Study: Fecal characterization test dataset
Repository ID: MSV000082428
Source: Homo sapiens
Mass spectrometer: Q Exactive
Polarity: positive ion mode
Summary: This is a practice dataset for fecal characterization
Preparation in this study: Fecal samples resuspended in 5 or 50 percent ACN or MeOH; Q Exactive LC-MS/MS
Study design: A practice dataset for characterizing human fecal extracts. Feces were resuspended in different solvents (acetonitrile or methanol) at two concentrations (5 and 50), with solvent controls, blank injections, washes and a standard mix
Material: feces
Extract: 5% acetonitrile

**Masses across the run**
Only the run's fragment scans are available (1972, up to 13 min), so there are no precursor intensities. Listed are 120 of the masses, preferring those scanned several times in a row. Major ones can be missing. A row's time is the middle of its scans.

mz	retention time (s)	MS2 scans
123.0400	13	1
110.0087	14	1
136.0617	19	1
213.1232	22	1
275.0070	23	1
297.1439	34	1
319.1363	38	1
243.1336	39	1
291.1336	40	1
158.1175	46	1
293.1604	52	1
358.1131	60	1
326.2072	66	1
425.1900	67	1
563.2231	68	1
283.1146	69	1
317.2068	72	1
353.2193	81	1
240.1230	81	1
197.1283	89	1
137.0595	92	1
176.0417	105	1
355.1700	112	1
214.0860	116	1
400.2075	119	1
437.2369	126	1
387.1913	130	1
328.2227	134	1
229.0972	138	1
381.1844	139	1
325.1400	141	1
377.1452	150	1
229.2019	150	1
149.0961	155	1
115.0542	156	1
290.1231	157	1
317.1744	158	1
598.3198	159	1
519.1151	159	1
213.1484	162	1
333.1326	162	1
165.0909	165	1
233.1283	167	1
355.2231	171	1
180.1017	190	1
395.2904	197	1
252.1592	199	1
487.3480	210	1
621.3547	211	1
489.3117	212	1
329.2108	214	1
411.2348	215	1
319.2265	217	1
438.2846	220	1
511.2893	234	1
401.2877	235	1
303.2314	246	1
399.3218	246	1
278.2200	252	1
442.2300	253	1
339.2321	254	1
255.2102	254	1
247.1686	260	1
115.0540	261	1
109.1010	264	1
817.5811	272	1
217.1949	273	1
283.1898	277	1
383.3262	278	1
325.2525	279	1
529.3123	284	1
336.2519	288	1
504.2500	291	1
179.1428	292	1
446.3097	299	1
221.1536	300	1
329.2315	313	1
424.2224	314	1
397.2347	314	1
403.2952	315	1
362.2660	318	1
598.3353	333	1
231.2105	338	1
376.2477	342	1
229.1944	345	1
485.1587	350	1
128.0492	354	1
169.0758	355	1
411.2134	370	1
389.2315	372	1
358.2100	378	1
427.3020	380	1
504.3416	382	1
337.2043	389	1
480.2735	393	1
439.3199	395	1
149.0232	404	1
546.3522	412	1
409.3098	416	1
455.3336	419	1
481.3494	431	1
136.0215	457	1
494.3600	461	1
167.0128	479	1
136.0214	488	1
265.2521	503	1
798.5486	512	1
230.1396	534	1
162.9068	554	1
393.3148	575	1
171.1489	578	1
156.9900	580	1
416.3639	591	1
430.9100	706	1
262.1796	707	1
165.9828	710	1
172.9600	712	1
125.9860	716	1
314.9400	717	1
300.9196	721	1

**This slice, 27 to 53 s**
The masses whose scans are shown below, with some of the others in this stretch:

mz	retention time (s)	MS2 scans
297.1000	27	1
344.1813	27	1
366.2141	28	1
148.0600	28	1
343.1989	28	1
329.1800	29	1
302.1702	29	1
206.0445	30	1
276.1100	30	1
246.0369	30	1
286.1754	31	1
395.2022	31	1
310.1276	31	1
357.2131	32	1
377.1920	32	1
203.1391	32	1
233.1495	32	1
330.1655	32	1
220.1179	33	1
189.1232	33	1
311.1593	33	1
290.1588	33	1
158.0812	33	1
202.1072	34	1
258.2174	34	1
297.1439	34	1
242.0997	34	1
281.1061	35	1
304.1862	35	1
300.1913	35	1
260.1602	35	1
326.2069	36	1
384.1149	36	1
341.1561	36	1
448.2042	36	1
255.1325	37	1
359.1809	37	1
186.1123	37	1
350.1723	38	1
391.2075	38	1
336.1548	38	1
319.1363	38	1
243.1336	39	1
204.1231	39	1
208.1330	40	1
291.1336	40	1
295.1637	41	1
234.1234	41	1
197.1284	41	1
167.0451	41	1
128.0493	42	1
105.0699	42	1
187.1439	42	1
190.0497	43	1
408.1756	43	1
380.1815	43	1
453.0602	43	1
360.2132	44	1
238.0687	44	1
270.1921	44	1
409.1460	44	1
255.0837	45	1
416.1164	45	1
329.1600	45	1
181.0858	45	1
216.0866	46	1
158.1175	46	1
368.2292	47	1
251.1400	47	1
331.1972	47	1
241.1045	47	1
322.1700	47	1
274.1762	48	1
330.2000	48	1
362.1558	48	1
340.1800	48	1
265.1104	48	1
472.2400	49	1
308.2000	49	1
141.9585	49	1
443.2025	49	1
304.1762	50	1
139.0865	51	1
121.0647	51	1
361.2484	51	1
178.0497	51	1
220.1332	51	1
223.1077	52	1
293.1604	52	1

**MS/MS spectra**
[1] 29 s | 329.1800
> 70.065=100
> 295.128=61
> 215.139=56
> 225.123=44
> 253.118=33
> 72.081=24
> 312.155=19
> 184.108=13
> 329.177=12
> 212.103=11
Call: [M+H]+ of C14H24N4O5; a weak lead is Asn-Pro-Val, CC(C)C(NC(=O)C1CCCN1C(=O)C(N)CC(N)=O)C(=O)O or something close to it.
Fragment ions: 312.155: C14H22N3O5+ loss of NH3; 253.118: C12H17N2O4+ loss of C2H8N2O; 225.123: C11H17N2O3+ loss of C3H8N2O2; 215.139: C10H19N2O3+ loss of C4H6N2O2; 212.103: C9H14N3O3+ loss of C5H11NO2; 184.108: C8H14N3O2+ loss of C6H11NO3; 72.081: C4H10N+; 70.065: C4H8N+

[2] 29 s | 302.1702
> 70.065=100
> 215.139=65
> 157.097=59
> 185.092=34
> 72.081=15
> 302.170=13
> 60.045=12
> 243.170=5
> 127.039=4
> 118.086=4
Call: Likely Ser-Pro-Val, CC(C)C(NC(=O)C1CCCN1C(=O)C(N)CO)C(=O)O or a close isomer (C13H23N3O5, [M+H]+).
Fragment ions: 302.170: precursor; 243.170: C12H23N2O3+ loss of CHNO2; 215.139: C10H19N2O3+ loss of C3H5NO2; 185.092: C8H13N2O3+ loss of C5H11NO2; 157.097: C7H13N2O2+ loss of C6H11NO3; 127.039: C6H7O3+ loss of C7H17N3O2; 118.086: C5H12NO2+ loss of C8H12N2O3; 72.081: C4H10N+; 70.065: C4H8N+; 60.045: C2H6NO+

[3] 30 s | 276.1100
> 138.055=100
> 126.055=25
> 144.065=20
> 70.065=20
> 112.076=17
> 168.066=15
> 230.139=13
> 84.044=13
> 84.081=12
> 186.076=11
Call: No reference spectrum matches. No confident formula. By mass alone: 168.066 C8H10NO3+, 144.065 C6H10NO3+, 138.055 C7H8NO2+, 126.055 C6H8NO2+, 112.076 C6H10NO+, 84.081 C5H10N+, 84.044 C4H6NO+, 70.065 C4H8N+. Commonly read as 70.065 (proline immonium), though other structures fit.

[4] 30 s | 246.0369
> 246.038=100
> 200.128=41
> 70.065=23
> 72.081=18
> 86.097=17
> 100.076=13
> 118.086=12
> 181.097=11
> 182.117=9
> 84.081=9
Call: Composition C10H9NNaO5+; not identified further. This ion alone may not settle the call.

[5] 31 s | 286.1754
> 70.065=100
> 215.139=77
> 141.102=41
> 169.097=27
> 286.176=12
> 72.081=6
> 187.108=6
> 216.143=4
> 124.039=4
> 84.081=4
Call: [M+H]+ of C13H23N3O4; a weak lead is Ala-Pro-Val, CC(N)C(=O)N1CCCC1C(=O)NC(C(=O)O)C(C)C or something close to it.
Fragment ions: 286.176: precursor; 215.139: C10H19N2O3+ loss of C3H5NO; 187.108: C8H15N2O3+ loss of C5H9NO; 169.097: C8H13N2O2+ loss of C5H11NO2; 141.102: C7H13N2O+ loss of C6H11NO3; 72.081: C4H10N+; 70.065: C4H8N+

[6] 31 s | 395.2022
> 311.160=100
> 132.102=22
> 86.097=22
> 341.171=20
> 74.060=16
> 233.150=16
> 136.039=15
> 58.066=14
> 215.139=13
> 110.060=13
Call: Likely formula C16H30N2O9 ([M+H]+, ion C16H31N2O9+).
Fragment ions: 341.171: C16H25N2O6+ loss of 3 H2O; 311.160: C15H23N2O5+; 233.150: C10H21N2O4+ loss of C6H10O5; 215.139: C10H19N2O3+ loss of C6H12O6; 136.039: C7H6NO2+; 132.102: C6H14NO2+; 110.060: C6H8NO+; 86.097: C5H12N+; 74.060: C3H8NO+; 58.066: C3H8N+

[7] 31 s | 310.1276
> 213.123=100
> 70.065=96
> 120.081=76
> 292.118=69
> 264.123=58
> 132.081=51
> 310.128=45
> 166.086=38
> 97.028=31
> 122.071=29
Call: Best ion formula, uncertain: C15H20NO6+. A better scan would help confirm this.
Fragment ions: 310.128: precursor; 292.118: C15H18NO5+ loss of H2O; 264.123: C14H18NO4+ loss of CH2O2; 166.086: C9H12NO2+ loss of C6H8O4; 132.081: C9H10N+ loss of C6H10O6; 120.081: C8H10N+ loss of C7H10O6; 97.028: C5H5O2+; 70.065: C4H8N+

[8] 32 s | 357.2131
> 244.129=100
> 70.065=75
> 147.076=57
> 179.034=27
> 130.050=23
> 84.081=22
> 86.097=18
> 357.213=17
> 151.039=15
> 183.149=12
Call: [M+H]+ of C16H28N4O5; a weak lead is Ile-Pro-Gln, CCC(C)C(N)C(=O)N1CCCC1C(=O)NC(CCC(N)=O)C(=O)O or something close to it.
Fragment ions: 357.213: precursor; 244.129: C10H18N3O4+ loss of C6H11NO; 183.149: C10H19N2O+ loss of C6H10N2O4; 179.034: C9H7O4+; 151.039: C8H7O3+; 147.076: C5H11N2O3+; 130.050: C5H8NO3+; 86.097: C5H12N+; 84.081: C5H10N+; 70.065: C4H8N+
Possible structures for C16H28N4O5 [M+H]+ (probability): Ile-Pro-Gln, CCC(C)C(N)C(=O)N1CCCC1C(=O)NC(CCC(N)=O)C(=O)O: 38%; Leu-Pro-Gln, CC(C)CC(N)C(=O)N1CCCC1C(=O)NC(CCC(N)=O)C(=O)O: 20%; none of these: 42%

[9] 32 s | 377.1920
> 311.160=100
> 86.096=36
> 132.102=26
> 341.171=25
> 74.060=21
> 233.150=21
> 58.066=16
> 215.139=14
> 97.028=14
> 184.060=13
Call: Appears at about the same time as scan 6, and the two masses fit one molecule, C16H30N2O9, as [M+H]+ there and [M+H-H2O]+ here. That would make the ion C16H29N2O8+.
Fragment ions: 341.171: C16H25N2O6+ loss of 2 H2O; 311.160: C15H23N2O5+; 233.150: C10H21N2O4+ loss of C6H8O4; 215.139: C10H19N2O3+ loss of C6H10O5; 184.060: C8H10NO4+ loss of C8H19NO4; 132.102: C6H14NO2+; 97.028: C5H5O2+; 86.096: C5H12N+; 74.060: C3H8NO+; 58.066: C3H8N+

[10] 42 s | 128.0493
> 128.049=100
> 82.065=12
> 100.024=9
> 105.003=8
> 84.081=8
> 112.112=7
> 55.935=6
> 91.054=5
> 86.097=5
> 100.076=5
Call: Best ion formula, uncertain: C9H6N+. This ion alone may not settle the call.

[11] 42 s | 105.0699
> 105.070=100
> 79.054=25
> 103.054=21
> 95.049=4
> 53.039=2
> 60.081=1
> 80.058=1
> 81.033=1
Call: Composition C8H9+; not identified further.

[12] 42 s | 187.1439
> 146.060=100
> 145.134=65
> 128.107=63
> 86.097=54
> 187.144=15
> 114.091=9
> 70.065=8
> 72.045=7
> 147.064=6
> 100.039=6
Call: Likely formula C9H18N2O2 ([M+H]+, ion C9H19N2O2+).
Fragment ions: 187.144: precursor; 145.134: C7H17N2O+ loss of C2H2O; 128.107: C7H14NO+ loss of C2H5NO; 114.091: C6H12NO+ loss of C3H7NO; 100.039: C4H6NO2+ loss of C5H13N; 86.097: C5H12N+ loss of C4H7NO2; 72.045: C3H6NO+ loss of C6H13NO; 70.065: C4H8N+ loss of C5H11NO2
Possible structures for C9H18N2O2 [M+H]+ (probability): N-(5-acetamidopentyl)acetamide, CC(=O)NCCCCCNC(C)=O: 14%; N-(4-acetamidobutyl)propanamide, CCC(=O)NCCCCNC(C)=O (in silico): 5%; none of these: 81%

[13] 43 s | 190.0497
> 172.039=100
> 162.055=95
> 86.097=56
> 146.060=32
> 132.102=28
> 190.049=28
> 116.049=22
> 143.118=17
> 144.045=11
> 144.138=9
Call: Likely formula C10H7NO3 ([M+H]+, ion C10H8NO3+).
Fragment ions: 190.049: precursor; 172.039: C10H6NO2+ loss of H2O; 162.055: C9H8NO2+ loss of CO; 146.060: C9H8NO+ loss of CO2; 144.045: C9H6NO+ loss of CH2O2; 116.049: C8H6N+ loss of C2H2O3

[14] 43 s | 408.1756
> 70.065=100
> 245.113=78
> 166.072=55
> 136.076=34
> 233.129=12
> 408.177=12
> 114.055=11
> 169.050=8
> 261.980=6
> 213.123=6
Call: Likely Tyr-Pro-Glu, NC(Cc1ccc(O)cc1)C(=O)N1CCCC1C(=O)NC(CCC(=O)O)C(=O)O or a close isomer (C19H25N3O7, [M+H]+).
Fragment ions: 408.177: precursor; 245.113: C10H17N2O5+ loss of C9H9NO2; 233.129: C13H17N2O2+ loss of C6H9NO5; 213.123: C10H17N2O3+ loss of C9H9NO4; 169.050: C8H9O4+; 136.076: C8H10NO+; 114.055: C5H8NO2+; 70.065: C4H8N+

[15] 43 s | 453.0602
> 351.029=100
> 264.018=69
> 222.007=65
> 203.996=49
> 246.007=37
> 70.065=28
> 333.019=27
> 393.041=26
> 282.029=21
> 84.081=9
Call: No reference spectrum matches. No confident formula. Neutral losses: C2H4O2 to 393.041. By mass alone: 84.081 C5H10N+, 70.065 C4H8N+. Commonly read as 70.065 (proline immonium), though other structures fit.

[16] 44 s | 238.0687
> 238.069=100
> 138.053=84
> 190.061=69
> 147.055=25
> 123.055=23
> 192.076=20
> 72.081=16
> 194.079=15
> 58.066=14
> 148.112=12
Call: Composition C9H13NNaO5+; not identified further. This ion alone may not settle the call.

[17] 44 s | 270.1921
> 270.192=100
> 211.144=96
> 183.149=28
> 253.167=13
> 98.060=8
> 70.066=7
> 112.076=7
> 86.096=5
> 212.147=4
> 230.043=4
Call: [M+H]+ of C12H23N5O2; a weak lead is cyclo(L-Leu-Arg), CC(C)CC1NC(=O)C(CCCNC(=N)N)NC1=O or something close to it.
Fragment ions: 270.192: precursor; 253.167: C12H21N4O2+ loss of NH3; 211.144: C11H19N2O2+ loss of CH5N3; 183.149: C10H19N2O+ loss of C2H5N3O; 112.076: C6H10NO+ loss of C6H14N4O; 98.060: C5H8NO+ loss of C7H16N4O; 86.096: C5H12N+ loss of C7H12N4O2; 70.066: C4H8N+
Possible structures for C12H23N5O2 [M+H]+ (probability): cyclo(L-Leu-Arg), CC(C)CC1NC(=O)C(CCCNC(=N)N)NC1=O: 36%; CCC(C)C1NC(=O)C(CCCNC(=N)N)NC1=O (in silico): 8%; none of these: 56%

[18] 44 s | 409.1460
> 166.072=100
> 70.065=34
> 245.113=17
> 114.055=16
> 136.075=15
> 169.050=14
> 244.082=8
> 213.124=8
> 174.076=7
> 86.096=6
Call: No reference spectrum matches. Formula candidates: C16H21N6O7+, score 0.29. By mass alone: 169.050 C8H9O4+, 166.072 C6H8N5O+, 136.075 C8H10NO+, 114.055 C5H8NO2+, 86.096 C5H12N+, 70.065 C4H8N+. Commonly read as 136.075 (tyrosine immonium), 70.065 (proline immonium), though other structures fit.

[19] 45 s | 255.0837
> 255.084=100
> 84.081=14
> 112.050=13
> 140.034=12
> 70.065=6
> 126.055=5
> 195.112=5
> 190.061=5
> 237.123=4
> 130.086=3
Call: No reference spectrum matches. No confident formula. By mass alone: 126.055 C6H8NO2+, 112.050 C4H6N3O+, 84.081 C5H10N+, 70.065 C4H8N+. Commonly read as 84.081 (lysine or pipecolate immonium), 70.065 (proline immonium), though other structures fit.

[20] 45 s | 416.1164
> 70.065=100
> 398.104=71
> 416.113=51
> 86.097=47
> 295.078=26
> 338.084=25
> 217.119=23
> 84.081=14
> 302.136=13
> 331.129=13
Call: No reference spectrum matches. No confident formula. By mass alone: 86.097 C5H12N+, 84.081 C5H10N+, 70.065 C4H8N+. Commonly read as 86.097 (leucine or isoleucine immonium), 70.065 (proline immonium), though other structures fit.

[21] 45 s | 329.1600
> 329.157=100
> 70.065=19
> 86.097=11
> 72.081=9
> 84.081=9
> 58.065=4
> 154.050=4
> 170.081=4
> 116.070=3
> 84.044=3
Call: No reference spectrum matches. Formula candidates: C17H21N4O3+, score 0.41. By mass alone: 170.081 C8H12NO3+, 154.050 C7H8NO3+, 116.070 C5H10NO2+, 86.097 C5H12N+, 84.081 C5H10N+, 84.044 C4H6NO+, 72.081 C4H10N+, 70.065 C4H8N+, 58.065 C3H8N+. Commonly read as 86.097 (leucine or isoleucine immonium), 84.081 (lysine or pipecolate immonium), 84.044 (glutamate or glutamine fragment), though other structures fit.

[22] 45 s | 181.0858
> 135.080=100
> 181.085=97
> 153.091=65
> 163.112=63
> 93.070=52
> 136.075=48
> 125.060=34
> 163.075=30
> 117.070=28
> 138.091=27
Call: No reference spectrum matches. No confident formula. Neutral losses: H2O to 163.075, CO to 153.091, CH2O2 to 135.080, CH2O2 + H2O to 117.070. By mass alone: 136.075 C8H10NO+, 135.080 C9H11O+, 125.060 C7H9O2+, 117.070 C9H9+, 93.070 C7H9+. Commonly read as 136.075 (tyrosine immonium), though other structures fit.

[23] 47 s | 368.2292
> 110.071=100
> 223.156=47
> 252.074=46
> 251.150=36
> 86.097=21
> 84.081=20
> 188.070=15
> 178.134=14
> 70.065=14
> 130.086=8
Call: Likely formula C17H29N5O4 ([M+H]+, ion C17H30N5O4+).
Fragment ions: 251.150: C12H19N4O2+ loss of C5H11NO2; 223.156: C11H19N4O+ loss of C6H11NO3; 188.070: C11H10NO2+; 178.134: C10H16N3+ loss of C7H14N2O4; 130.086: C6H12NO2+; 110.071: C5H8N3+; 86.097: C5H12N+; 84.081: C5H10N+; 70.065: C4H8N+
Possible structures for C17H29N5O4 [M+H]+ (probability): CCC(C)C(NC(=O)C(N)Cc1cnc[nH]1)C(=O)NC(C(=O)O)C(C)C: 8%; CC(C)CC(NC(=O)C(N)Cc1cnc[nH]1)C(=O)NC(C(=O)O)C(C)C: 5%; none of these: 87%

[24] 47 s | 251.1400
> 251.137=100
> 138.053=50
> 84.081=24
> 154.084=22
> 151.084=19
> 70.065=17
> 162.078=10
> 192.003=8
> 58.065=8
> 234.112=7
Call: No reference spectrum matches. No confident formula. By mass alone: 84.081 C5H10N+, 70.065 C4H8N+, 58.065 C3H8N+. Commonly read as 84.081 (lysine or pipecolate immonium), 70.065 (proline immonium), though other structures fit.

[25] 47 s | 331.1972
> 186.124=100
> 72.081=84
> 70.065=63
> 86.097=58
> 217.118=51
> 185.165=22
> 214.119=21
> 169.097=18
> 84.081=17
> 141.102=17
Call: [M+H]+ of C14H26N4O5; a weak lead is Asn-Val-Val, CC(C)C(NC(=O)C(NC(=O)C(N)CC(N)=O)C(C)C)C(=O)O or something close to it.
Fragment ions: 217.118: C9H17N2O4+ loss of C5H10N2O; 214.119: C9H16N3O3+ loss of C5H11NO2; 186.124: C8H16N3O2+ loss of C6H11NO3; 185.165: C10H21N2O+ loss of C4H6N2O4; 169.097: C8H13N2O2+ loss of C6H14N2O3; 141.102: C7H13N2O+ loss of C7H14N2O4; 86.097: C5H12N+; 84.081: C5H10N+; 72.081: C4H10N+; 70.065: C4H8N+
Possible structures for C14H26N4O5 [M+H]+ (probability): Asn-Val-Val, CC(C)C(NC(=O)C(NC(=O)C(N)CC(N)=O)C(C)C)C(=O)O: 37%; none of these: 63%

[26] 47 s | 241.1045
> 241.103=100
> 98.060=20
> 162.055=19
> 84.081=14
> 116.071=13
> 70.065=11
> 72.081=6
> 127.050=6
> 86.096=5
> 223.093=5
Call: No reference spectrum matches. No confident formula. By mass alone: 116.071 C5H10NO2+, 98.060 C5H8NO+, 86.096 C5H12N+, 84.081 C5H10N+, 72.081 C4H10N+, 70.065 C4H8N+. Commonly read as 86.096 (leucine or isoleucine immonium), 84.081 (lysine or pipecolate immonium), 70.065 (proline immonium), though other structures fit.

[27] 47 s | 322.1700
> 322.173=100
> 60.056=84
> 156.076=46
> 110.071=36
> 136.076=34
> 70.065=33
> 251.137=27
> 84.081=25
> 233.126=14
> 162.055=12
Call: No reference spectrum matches. No confident formula. By mass alone: 156.076 C6H10N3O2+, 110.071 C5H8N3+, 84.081 C5H10N+, 70.065 C4H8N+. Commonly read as 110.071 (histidine immonium), 84.081 (lysine or pipecolate immonium), 70.065 (proline immonium), though other structures fit.

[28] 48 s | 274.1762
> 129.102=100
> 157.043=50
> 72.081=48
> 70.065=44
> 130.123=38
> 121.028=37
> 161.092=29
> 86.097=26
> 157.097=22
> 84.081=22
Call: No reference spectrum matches. No confident formula. By mass alone: 161.092 C6H13N2O3+, 157.097 C7H13N2O2+, 130.123 C7H16NO+, 129.102 C6H13N2O+, 86.097 C5H12N+, 84.081 C5H10N+, 72.081 C4H10N+, 70.065 C4H8N+. Commonly read as 86.097 (leucine or isoleucine immonium), 84.081 (lysine or pipecolate immonium), 70.065 (proline immonium), though other structures fit.

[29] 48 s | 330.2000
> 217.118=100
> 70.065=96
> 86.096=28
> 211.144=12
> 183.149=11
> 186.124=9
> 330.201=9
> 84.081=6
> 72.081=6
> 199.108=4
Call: [M+H]+ of C15H27N3O5; a weak lead is Ile-Pro-Thr, CCC(C)C(N)C(=O)N1CCCC1C(=O)NC(C(=O)O)C(C)O or something close to it. Likely class: Carboxylic acids and derivatives.
Fragment ions: 330.201: precursor; 217.118: C9H17N2O4+ loss of C6H11NO; 211.144: C11H19N2O2+ loss of C4H9NO3; 199.108: C9H15N2O3+ loss of C6H13NO2; 186.124: C8H16N3O2+ loss of C7H12O3; 183.149: C10H19N2O+ loss of C5H9NO4; 86.096: C5H12N+; 84.081: C5H10N+; 72.081: C4H10N+; 70.065: C4H8N+

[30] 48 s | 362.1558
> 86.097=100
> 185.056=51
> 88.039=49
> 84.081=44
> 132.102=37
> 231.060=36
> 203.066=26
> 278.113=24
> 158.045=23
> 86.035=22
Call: Likely formula C14H23N3O8 ([M+H]+, ion C14H24N3O8+). Likely class: Polypeptides.
Fragment ions: 278.113: C13H16N3O4+; 203.066: C7H11N2O5+ loss of C7H13NO3; 185.056: C7H9N2O4+ loss of C7H15NO4; 158.045: C6H8NO4+; 132.102: C6H14NO2+; 88.039: C3H6NO2+; 86.097: C5H12N+; 84.081: C5H10N+
Possible structures for C14H23N3O8 [M+H]+ (probability): Asp-Asp-Ile, CCC(C)C(NC(=O)C(CC(=O)O)NC(=O)C(N)CC(=O)O)C(=O)O: 15%; Asp-Asp-Leu, CC(C)CC(NC(=O)C(CC(=O)O)NC(=O)C(N)CC(=O)O)C(=O)O: 14%; none of these: 71%

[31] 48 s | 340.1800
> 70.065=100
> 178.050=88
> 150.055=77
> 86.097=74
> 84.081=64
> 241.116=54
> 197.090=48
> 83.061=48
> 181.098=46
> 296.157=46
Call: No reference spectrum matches. No confident formula. By mass alone: 86.097 C5H12N+, 84.081 C5H10N+, 83.061 C4H7N2+, 70.065 C4H8N+. Commonly read as 86.097 (leucine or isoleucine immonium), 84.081 (lysine or pipecolate immonium), 70.065 (proline immonium), though other structures fit.

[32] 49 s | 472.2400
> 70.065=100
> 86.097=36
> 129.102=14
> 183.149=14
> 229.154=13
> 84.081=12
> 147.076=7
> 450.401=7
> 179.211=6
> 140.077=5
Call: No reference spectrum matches. No confident formula. By mass alone: 147.076 C5H11N2O3+, 129.102 C6H13N2O+, 86.097 C5H12N+, 84.081 C5H10N+, 70.065 C4H8N+. Commonly read as 86.097 (leucine or isoleucine immonium), 70.065 (proline immonium), though other structures fit.

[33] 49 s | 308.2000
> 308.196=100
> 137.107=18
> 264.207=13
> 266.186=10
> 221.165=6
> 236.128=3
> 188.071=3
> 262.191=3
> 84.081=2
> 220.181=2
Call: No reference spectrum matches. No confident formula. By mass alone: 84.081 C5H10N+.

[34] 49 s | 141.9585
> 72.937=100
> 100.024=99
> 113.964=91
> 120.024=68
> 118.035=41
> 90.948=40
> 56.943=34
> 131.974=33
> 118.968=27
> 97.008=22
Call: Likely iron adduct ion: FeC3H4NO2+.

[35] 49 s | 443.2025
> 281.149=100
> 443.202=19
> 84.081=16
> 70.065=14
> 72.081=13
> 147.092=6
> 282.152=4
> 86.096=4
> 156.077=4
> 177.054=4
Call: Best ion formula, uncertain: C20H31N2O9+.
Fragment ions: 443.202: precursor; 281.149: C14H21N2O4+ loss of C6H10O5; 147.092: C9H11N2+; 86.096: C5H12N+; 84.081: C5H10N+; 72.081: C4H10N+; 70.065: C4H8N+

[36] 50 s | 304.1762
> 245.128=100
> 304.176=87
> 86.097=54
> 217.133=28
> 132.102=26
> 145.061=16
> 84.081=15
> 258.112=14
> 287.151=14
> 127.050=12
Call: [M+H]+ of C15H21N5O2; a weak lead is N=C(N)NCCCC1NC(=O)C(Cc2ccccc2)NC1=O or something close to it. Likely class: Carboxylic acids and derivatives.
Fragment ions: 304.176: precursor; 287.151: C15H19N4O2+ loss of NH3; 245.128: C14H17N2O2+ loss of CH5N3; 217.133: C13H17N2O+ loss of C2H5N3O; 132.102: C6H14NO2+ loss of C9H8N4; 127.050: C5H7N2O2+ loss of C10H15N3; 86.097: C5H12N+; 84.081: C5H10N+

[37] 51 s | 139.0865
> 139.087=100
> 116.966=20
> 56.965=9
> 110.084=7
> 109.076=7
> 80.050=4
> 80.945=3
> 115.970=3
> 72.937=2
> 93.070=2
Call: Best ion formula, uncertain: C7H11N2O+. The call may need more than this one scan.

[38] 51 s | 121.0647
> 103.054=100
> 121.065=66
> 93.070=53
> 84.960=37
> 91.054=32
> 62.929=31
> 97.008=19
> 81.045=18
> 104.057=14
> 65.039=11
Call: Composition C8H9O+; not identified further. A better scan would help confirm this.
Fragment ions: 121.065: precursor; 103.054: C8H7+ loss of H2O; 93.070: C7H9+ loss of CO; 91.054: C7H7+ loss of CH2O; 65.039: C5H5+ loss of C3H4O

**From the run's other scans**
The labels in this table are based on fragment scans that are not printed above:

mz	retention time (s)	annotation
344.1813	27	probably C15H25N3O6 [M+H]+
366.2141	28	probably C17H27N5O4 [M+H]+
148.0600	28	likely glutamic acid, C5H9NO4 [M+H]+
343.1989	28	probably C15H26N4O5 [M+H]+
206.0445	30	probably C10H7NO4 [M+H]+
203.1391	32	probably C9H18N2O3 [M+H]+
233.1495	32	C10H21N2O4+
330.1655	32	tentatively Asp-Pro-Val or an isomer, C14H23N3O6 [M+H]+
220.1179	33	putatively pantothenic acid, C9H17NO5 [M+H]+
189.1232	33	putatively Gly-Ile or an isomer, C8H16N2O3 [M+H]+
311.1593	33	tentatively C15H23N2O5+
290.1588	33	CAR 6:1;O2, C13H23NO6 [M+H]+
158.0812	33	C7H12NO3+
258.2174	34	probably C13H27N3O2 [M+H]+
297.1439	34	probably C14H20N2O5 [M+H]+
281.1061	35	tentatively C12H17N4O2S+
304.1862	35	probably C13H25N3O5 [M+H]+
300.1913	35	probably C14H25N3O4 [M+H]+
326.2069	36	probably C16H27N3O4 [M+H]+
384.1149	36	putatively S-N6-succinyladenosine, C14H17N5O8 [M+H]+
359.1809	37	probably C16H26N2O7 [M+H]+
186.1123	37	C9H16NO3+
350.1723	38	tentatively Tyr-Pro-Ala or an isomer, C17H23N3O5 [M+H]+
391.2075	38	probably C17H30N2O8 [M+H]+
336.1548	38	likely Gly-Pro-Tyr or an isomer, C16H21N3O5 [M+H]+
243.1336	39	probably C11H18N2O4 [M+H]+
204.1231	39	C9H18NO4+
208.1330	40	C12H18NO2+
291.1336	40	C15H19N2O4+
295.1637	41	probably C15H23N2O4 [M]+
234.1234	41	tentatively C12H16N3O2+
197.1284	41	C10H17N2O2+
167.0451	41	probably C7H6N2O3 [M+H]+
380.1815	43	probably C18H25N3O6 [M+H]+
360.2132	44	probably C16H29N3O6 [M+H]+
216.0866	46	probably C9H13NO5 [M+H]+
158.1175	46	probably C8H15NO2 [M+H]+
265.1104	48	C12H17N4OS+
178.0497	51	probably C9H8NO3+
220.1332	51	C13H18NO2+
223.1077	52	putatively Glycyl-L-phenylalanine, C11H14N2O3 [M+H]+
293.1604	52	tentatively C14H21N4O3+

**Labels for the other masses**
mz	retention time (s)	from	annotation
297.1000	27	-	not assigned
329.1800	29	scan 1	tentatively Asn-Pro-Val or an isomer, C14H24N4O5 [M+H]+
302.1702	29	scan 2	likely Ser-Pro-Val or an isomer, C13H23N3O5 [M+H]+
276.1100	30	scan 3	not assigned
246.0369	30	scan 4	probably C10H9NNaO5+
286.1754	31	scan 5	tentatively Ala-Pro-Val or an isomer, C13H23N3O4 [M+H]+
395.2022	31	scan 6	probably C16H30N2O9 [M+H]+
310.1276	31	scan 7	tentatively C15H20NO6+
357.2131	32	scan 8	tentatively Ile-Pro-Gln or an isomer, C16H28N4O5 [M+H]+
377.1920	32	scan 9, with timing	probably [M+H-H2O]+ of the molecule that gives 395.2022 (C16H30N2O9)
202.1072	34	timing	probably [M+H-H2O]+ of the molecule that gives 220.1179 (putatively pantothenic acid)
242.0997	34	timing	probably [M+Na]+ of the molecule that gives 220.1179 (putatively pantothenic acid)
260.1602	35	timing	probably [M+NH4]+ of the molecule that gives 243.1336 (C11H18N2O4)
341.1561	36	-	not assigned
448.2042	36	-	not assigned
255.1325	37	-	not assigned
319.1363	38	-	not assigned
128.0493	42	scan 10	tentatively C9H6N+
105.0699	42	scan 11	probably C8H9+
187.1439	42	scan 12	probably C9H18N2O2 [M+H]+
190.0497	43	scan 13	probably C10H7NO3 [M+H]+
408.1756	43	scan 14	likely Tyr-Pro-Glu or an isomer, C19H25N3O7 [M+H]+
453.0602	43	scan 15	not assigned
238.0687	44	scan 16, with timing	probably [M+Na]+ of the molecule that gives 216.0866 (C9H13NO5)
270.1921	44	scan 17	tentatively cyclo(L-Leu-Arg) or an isomer, C12H23N5O2 [M+H]+
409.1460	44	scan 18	not assigned
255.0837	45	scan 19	not assigned
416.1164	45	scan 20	not assigned
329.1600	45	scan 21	not assigned
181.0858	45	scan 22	not assigned
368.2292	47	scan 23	probably C17H29N5O4 [M+H]+
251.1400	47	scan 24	not assigned
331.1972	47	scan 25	tentatively Asn-Val-Val or an isomer, C14H26N4O5 [M+H]+
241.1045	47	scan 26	not assigned
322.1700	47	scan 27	not assigned
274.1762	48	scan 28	not assigned
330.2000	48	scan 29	tentatively Ile-Pro-Thr or an isomer, C15H27N3O5 [M+H]+
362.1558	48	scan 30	probably C14H23N3O8 [M+H]+
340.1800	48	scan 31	not assigned
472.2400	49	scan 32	not assigned
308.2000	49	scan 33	not assigned
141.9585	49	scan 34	probably an iron adduct ion
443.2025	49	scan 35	tentatively C20H31N2O9+
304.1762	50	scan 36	tentatively N=C(N)NCCCC1NC(=O)C(Cc2ccccc2)NC1=O or an isomer, C15H21N5O2 [M+H]+
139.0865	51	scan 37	tentatively C7H11N2O+
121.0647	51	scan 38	probably C8H9O+
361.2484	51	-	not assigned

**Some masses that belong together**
- At 31 s, 2 masses probably come from one molecule, C16H30N2O9: 395.2022 [M+H]+ and 377.1920 [M+H-H2O]+.
- At 33 s, 3 masses probably come from one molecule, putatively pantothenic acid (C9H17NO5): 220.1179 [M+H]+, 242.0997 [M+Na]+ and 202.1072 [M+H-H2O]+.
- At 39 s, 2 masses probably come from one molecule, C11H18N2O4: 243.1336 [M+H]+ and 260.1602 [M+NH4]+.
- At 46 s, 2 masses probably come from one molecule, C9H13NO5: 216.0866 [M+H]+ and 238.0687 [M+Na]+.